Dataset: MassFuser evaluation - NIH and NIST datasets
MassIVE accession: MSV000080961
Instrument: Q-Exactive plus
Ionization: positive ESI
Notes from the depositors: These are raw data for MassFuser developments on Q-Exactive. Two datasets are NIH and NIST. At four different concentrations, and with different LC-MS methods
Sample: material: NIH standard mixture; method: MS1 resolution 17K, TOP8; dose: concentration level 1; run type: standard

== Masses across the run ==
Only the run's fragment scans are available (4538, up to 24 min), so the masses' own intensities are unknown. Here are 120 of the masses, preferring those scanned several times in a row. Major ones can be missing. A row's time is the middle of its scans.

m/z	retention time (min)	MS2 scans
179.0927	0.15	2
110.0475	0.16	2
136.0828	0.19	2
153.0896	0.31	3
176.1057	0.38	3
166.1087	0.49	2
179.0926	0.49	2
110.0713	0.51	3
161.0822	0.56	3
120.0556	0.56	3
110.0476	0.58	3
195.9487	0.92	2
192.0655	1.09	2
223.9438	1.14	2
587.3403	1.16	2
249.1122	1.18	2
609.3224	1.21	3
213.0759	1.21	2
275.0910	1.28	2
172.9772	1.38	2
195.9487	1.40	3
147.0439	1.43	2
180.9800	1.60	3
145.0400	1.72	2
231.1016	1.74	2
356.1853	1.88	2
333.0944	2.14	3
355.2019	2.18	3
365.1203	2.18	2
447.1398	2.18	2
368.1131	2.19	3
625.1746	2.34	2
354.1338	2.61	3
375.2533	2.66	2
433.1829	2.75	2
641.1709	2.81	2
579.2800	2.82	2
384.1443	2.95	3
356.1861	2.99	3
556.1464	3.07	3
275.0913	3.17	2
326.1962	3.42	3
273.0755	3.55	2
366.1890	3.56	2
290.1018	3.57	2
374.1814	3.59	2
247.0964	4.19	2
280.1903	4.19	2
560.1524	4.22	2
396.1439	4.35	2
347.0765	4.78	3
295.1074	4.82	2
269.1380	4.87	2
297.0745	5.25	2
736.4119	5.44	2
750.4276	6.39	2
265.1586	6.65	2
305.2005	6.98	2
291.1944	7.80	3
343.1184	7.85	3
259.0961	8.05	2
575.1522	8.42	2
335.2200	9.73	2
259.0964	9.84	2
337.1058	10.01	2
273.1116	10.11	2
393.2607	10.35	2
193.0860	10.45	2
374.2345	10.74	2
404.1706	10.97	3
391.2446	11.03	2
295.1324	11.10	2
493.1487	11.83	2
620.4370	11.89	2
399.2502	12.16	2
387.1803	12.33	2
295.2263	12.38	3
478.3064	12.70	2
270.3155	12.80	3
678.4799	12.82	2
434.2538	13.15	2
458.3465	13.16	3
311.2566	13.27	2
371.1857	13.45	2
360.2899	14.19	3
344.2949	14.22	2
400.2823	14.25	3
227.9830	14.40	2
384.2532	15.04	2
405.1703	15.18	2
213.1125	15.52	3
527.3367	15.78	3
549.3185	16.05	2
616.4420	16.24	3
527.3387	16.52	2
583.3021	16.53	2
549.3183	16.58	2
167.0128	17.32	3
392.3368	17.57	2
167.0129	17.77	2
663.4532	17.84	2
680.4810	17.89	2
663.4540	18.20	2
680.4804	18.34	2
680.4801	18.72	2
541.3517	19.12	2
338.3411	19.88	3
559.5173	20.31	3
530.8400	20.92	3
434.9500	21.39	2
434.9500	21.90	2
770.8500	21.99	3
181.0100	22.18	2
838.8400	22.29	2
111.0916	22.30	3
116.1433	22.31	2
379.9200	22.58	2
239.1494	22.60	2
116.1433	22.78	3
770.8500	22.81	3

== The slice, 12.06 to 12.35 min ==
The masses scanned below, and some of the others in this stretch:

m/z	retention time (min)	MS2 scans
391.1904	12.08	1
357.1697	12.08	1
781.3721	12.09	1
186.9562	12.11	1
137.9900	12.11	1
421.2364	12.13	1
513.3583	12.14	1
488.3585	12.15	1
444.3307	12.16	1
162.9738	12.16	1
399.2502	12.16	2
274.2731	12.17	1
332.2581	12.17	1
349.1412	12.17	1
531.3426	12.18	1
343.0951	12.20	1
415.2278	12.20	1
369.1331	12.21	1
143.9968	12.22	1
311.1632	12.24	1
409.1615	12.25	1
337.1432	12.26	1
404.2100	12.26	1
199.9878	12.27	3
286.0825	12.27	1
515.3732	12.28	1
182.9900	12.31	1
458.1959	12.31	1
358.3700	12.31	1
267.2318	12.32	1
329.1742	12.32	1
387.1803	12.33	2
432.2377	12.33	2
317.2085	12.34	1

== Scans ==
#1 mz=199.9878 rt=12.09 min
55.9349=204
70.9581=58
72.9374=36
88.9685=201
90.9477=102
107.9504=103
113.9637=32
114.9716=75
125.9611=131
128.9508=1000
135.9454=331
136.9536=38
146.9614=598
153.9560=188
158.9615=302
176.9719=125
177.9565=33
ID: Likely inorganic or metal-containing ion. (p = 0.80)

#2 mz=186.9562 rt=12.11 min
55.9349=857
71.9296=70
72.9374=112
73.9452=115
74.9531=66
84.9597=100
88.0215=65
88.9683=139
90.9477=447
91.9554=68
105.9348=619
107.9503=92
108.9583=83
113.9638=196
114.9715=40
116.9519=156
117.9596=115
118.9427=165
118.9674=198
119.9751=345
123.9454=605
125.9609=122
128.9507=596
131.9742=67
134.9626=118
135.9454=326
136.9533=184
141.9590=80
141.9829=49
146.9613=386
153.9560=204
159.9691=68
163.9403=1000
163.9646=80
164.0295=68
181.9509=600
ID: Likely inorganic or metal-containing ion. (p = 0.80)

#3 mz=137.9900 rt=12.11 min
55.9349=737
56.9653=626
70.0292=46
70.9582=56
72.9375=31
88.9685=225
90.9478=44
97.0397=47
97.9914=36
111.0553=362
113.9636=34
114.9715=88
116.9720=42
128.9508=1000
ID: Likely inorganic or metal-containing ion. (p = 0.80)

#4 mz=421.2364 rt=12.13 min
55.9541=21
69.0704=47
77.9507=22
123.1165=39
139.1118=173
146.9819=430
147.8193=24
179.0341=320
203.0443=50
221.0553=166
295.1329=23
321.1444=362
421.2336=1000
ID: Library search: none. No formula scored well. Low-mass fragments fit 139.1118 C9H15O+, 123.1165 C9H15+, 69.0704 C5H9+.

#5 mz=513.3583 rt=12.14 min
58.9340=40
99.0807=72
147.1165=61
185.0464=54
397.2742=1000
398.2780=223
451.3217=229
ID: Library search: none. No formula scored well. Low-mass fragments fit 147.1165 C11H15+, 99.0807 C6H11O+.

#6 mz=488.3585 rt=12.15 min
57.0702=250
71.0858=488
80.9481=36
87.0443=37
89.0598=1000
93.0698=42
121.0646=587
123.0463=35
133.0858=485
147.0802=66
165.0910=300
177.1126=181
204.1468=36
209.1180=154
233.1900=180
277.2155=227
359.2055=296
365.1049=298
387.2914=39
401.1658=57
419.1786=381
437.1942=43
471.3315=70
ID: [M+NH4]+ of C26H46O7, probably CC(C)(C)CC(C)(C)c1ccc(OCCOCCOCCOCCOCCOCCO)cc1. (p = 0.76). Class: Benzene and substituted derivatives.
Peak formulas, by exact mass: 471.3315 C26H47O7+ (NH3 lost); 359.2055 C18H31O7+ (piece *c1ccc(OCCOCCOCCOCCOCCOCCO)cc1); 233.1900 C16H25O+ (piece *CCOc1ccc(C(C)(C)CC(C)(C)C)cc1); 209.1180 C12H17O3+; 165.0910 C10H13O2+; 147.0802 C10H11O+; 121.0646 C8H9O+; 93.0698 C7H9+; 71.0858 C5H11+ (piece *CC(C)(C)C); 57.0702 C4H9+ (piece *C(C)(C)C)
Structure candidates for C26H46O7 [M+NH4]+, most likely first: CC(C)(C)CC(C)(C)c1ccc(OCCOCCOCCOCCOCCOCCO)cc1, p=0.76; not listed, p=0.24

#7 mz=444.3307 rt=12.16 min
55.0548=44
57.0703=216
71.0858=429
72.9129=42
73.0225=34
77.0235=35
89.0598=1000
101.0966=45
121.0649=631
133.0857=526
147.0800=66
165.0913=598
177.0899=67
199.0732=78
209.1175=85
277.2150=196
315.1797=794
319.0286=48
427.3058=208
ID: [M+NH4]+ of C24H42O6, probably CC(C)(C)CC(C)(C)c1ccc(OCCOCCOCCOCCOCCO)cc1. (p = 0.75). Class: Benzene and substituted derivatives.
Peak formulas, by exact mass: 427.3058 C24H43O6+ (NH3 lost); 315.1797 C16H27O6+ (piece *c1ccc(OCCOCCOCCOCCOCCO)cc1); 209.1175 C12H17O3+; 165.0913 C10H13O2+; 147.0800 C10H11O+; 121.0649 C8H9O+; 101.0966 C6H13O+; 71.0858 C5H11+ (piece *CC(C)(C)C); 57.0703 C4H9+ (piece *C(C)(C)C); 55.0548 C4H7+
Structure candidates for C24H42O6 [M+NH4]+, most likely first: CC(C)(C)CC(C)(C)c1ccc(OCCOCCOCCOCCOCCO)cc1, p=0.75; not listed, p=0.25

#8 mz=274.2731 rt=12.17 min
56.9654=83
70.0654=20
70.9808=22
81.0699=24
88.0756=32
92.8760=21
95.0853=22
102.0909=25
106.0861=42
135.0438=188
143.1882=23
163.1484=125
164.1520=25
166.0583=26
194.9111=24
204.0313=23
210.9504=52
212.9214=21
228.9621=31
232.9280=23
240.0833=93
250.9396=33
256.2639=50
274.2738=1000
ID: Best ion formula, uncertain: C16H36NO2+. A better scan would help confirm this.

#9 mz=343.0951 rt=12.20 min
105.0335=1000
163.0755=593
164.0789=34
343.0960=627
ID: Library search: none. Formula candidates: C14H19N2O6S+ 0.37.

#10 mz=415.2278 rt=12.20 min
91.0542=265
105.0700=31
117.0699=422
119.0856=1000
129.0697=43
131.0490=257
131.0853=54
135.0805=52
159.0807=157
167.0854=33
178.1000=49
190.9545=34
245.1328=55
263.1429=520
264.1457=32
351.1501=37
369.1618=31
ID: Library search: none. No formula scored well. Low-mass fragments fit 135.0805 C9H11O+, 131.0853 C10H11+, 119.0856 C9H11+, 117.0699 C9H9+, 91.0542 C7H7+. Commonly read as 91.0542 (benzyl or tropylium), though other structures fit.

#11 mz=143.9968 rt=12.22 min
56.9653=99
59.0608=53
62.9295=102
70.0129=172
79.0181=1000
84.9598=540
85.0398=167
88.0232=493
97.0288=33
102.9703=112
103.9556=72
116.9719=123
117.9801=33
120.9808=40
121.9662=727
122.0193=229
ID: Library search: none. No formula scored well. Low-mass fragments fit 79.0181 C5H3O+.

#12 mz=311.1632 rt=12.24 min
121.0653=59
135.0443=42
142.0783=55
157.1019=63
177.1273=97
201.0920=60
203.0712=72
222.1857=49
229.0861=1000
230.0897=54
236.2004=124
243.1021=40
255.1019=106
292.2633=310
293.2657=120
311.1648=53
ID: Tentatively C=CC1(C)CC(C=C(C)C)Oc2c1c(=O)oc1cccc(C)c21 (C20H22O3, [M+H]+). (p = 0.55). Class: Coumarins and derivatives.
Peak formulas, by exact mass: 311.1648 C20H23O3+ precursor; 255.1019 C16H15O3+ (C4H8 lost); 229.0861 C14H13O3+ (C6H10 lost); 203.0712 C12H11O3+; 201.0920 C13H13O2+; 177.1273 C12H17O+; 157.1019 C12H13+; 135.0443 C8H7O2+; 121.0653 C8H9O+
Structure candidates, most likely first: C=CC1(C)CC(C=C(C)C)Oc2c1c(=O)oc1cccc(C)c21 as [M+H]+, p=0.55; C=CC1(CCC=C(C)C)COc2c1c(=O)oc1cccc(C)c21 as [M+H]+, p=0.09; C=CC(C)(CC(O)C=C(C)C)c1c(O)c2c(C)cccc2oc1=O as [M+H-H2O]+, p=0.04; not listed, p=0.32

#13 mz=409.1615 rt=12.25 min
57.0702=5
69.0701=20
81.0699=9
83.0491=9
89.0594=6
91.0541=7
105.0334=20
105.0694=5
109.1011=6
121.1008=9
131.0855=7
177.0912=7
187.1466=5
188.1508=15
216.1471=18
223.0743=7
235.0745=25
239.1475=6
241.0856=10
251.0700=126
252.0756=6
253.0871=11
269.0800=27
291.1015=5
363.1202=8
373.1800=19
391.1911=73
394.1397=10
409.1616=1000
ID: [M+Na]+ of C22H26O6; a weak lead is (+)Gomisin-M2, COc1cc2c(c(OC)c1OC)-c1c(cc3c(c1O)OCO3)CC(C)C(C)C2 or something close to it. (p = 0.51). Class: Tannins. Another ion of the same compound would help confirm this.
Peak formulas, by exact mass: 409.1616 C22H26NaO6+ precursor; 363.1202 C20H20NaO5+ (C2H6O lost); 291.1015 C19H15O3+; 269.0800 C16H13O4+; 253.0871 C16H13O3+; 251.0700 C16H11O3+; 241.0856 C15H13O3+; 235.0745 C16H11O2+; 177.0912 C11H13O2+; 131.0855 C10H11+; 121.1008 C9H13+; 109.1011 C8H13+; 105.0694 C8H9+; 105.0334 C7H5O+; 91.0541 C7H7+; 83.0491 C5H7O+; 81.0699 C6H9+; 69.0701 C5H9+; 57.0702 C4H9+

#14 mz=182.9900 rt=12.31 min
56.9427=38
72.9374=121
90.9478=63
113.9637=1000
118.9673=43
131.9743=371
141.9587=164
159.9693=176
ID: Likely inorganic or metal-containing ion. (p = 0.80)

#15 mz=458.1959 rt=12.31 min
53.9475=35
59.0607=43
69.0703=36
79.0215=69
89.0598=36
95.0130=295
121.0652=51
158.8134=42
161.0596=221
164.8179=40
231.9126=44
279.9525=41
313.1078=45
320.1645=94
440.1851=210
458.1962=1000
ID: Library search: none. Formula candidates: C28H28NO5+ 0.73; C20H32N3O7S+ 0.22. Assuming C28H28NO5+: fragments: 440.1851 C28H26NO4+, 320.1645 C21H22NO2+, 313.1078 C18H17O5+, 161.0596 C10H9O2+, 121.0652 C8H9O+, 95.0130 C5H3O2+, 69.0703 C5H9+. Losses from the precursor: H2O to 440.1851.

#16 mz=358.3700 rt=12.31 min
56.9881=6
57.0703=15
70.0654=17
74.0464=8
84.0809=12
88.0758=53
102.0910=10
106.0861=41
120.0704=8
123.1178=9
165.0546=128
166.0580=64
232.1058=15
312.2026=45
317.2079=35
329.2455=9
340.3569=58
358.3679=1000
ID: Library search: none. No formula scored well. Low-mass fragments fit 106.0861 C4H12NO2+, 88.0758 C4H10NO+, 84.0809 C5H10N+, 70.0654 C4H8N+, 57.0703 C4H9+.

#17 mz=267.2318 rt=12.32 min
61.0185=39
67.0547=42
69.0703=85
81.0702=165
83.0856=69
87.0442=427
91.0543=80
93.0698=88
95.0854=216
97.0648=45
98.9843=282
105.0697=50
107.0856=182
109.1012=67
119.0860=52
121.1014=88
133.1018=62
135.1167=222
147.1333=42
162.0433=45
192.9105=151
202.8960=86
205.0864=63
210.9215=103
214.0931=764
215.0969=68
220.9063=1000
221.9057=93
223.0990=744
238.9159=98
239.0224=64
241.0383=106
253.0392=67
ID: Best ion formula, uncertain: C17H31O2+. Much of the strong signal is not assigned to this ion.

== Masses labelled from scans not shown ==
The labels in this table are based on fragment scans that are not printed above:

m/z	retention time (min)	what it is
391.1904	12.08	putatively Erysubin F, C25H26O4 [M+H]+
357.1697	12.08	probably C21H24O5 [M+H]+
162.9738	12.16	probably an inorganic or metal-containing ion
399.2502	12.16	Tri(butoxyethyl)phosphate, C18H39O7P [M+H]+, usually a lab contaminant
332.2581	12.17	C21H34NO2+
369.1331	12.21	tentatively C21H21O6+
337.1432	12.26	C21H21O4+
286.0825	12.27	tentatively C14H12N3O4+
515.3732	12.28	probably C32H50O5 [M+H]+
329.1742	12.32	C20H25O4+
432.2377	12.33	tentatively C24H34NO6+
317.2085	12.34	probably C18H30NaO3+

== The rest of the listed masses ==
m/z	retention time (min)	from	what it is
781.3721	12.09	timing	probably [2M+H]+ of the molecule that gives 391.1904 (putatively Erysubin F)
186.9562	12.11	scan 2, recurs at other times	probably an inorganic or metal-containing ion (perhaps background, or a peak's tail)
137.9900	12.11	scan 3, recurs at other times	probably an inorganic or metal-containing ion (perhaps background, or a peak's tail)
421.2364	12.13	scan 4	not assigned
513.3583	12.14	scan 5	not assigned
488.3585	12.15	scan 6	likely CC(C)(C)CC(C)(C)c1ccc(OCCOCCOCCOCCOCCOCCO)cc1, C26H46O7 [M+NH4]+, usually a lab contaminant
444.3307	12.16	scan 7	likely CC(C)(C)CC(C)(C)c1ccc(OCCOCCOCCOCCOCCO)cc1, C24H42O6 [M+NH4]+, usually a lab contaminant
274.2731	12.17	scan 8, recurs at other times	tentatively C16H36NO2+ (perhaps background, or a peak's tail)
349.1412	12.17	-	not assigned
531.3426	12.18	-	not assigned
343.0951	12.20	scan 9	not assigned
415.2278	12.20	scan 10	not assigned
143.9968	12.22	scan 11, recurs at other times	not assigned (perhaps background, or a peak's tail)
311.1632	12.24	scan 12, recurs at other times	tentatively C=CC1(C)CC(C=C(C)C)Oc2c1c(=O)oc1cccc(C)c21, C20H22O3 [M+H]+ (perhaps background, or a peak's tail)
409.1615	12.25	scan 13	tentatively (+)Gomisin-M2 or an isomer, C22H26O6 [M+Na]+
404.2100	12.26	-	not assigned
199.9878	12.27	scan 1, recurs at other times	probably an inorganic or metal-containing ion (perhaps background, or a peak's tail)
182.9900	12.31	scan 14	probably an inorganic or metal-containing ion
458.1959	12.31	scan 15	not assigned
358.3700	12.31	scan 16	not assigned
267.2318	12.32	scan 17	tentatively C17H31O2+ (the spectrum may be mixed)
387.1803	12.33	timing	probably [M+H]+ of the molecule that gives 409.1615 (tentatively (+)Gomisin-M2 or an isomer)

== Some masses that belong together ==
- At 12.08 min, 2 masses probably come from one molecule, putatively Erysubin F (C25H26O4): 391.1904 [M+H]+ and 781.3721 [2M+H]+.
- At 12.25 min, 2 masses probably come from one molecule, tentatively (+)Gomisin-M2 or an isomer (C22H26O6): 409.1615 [M+Na]+ and 387.1803 [M+H]+.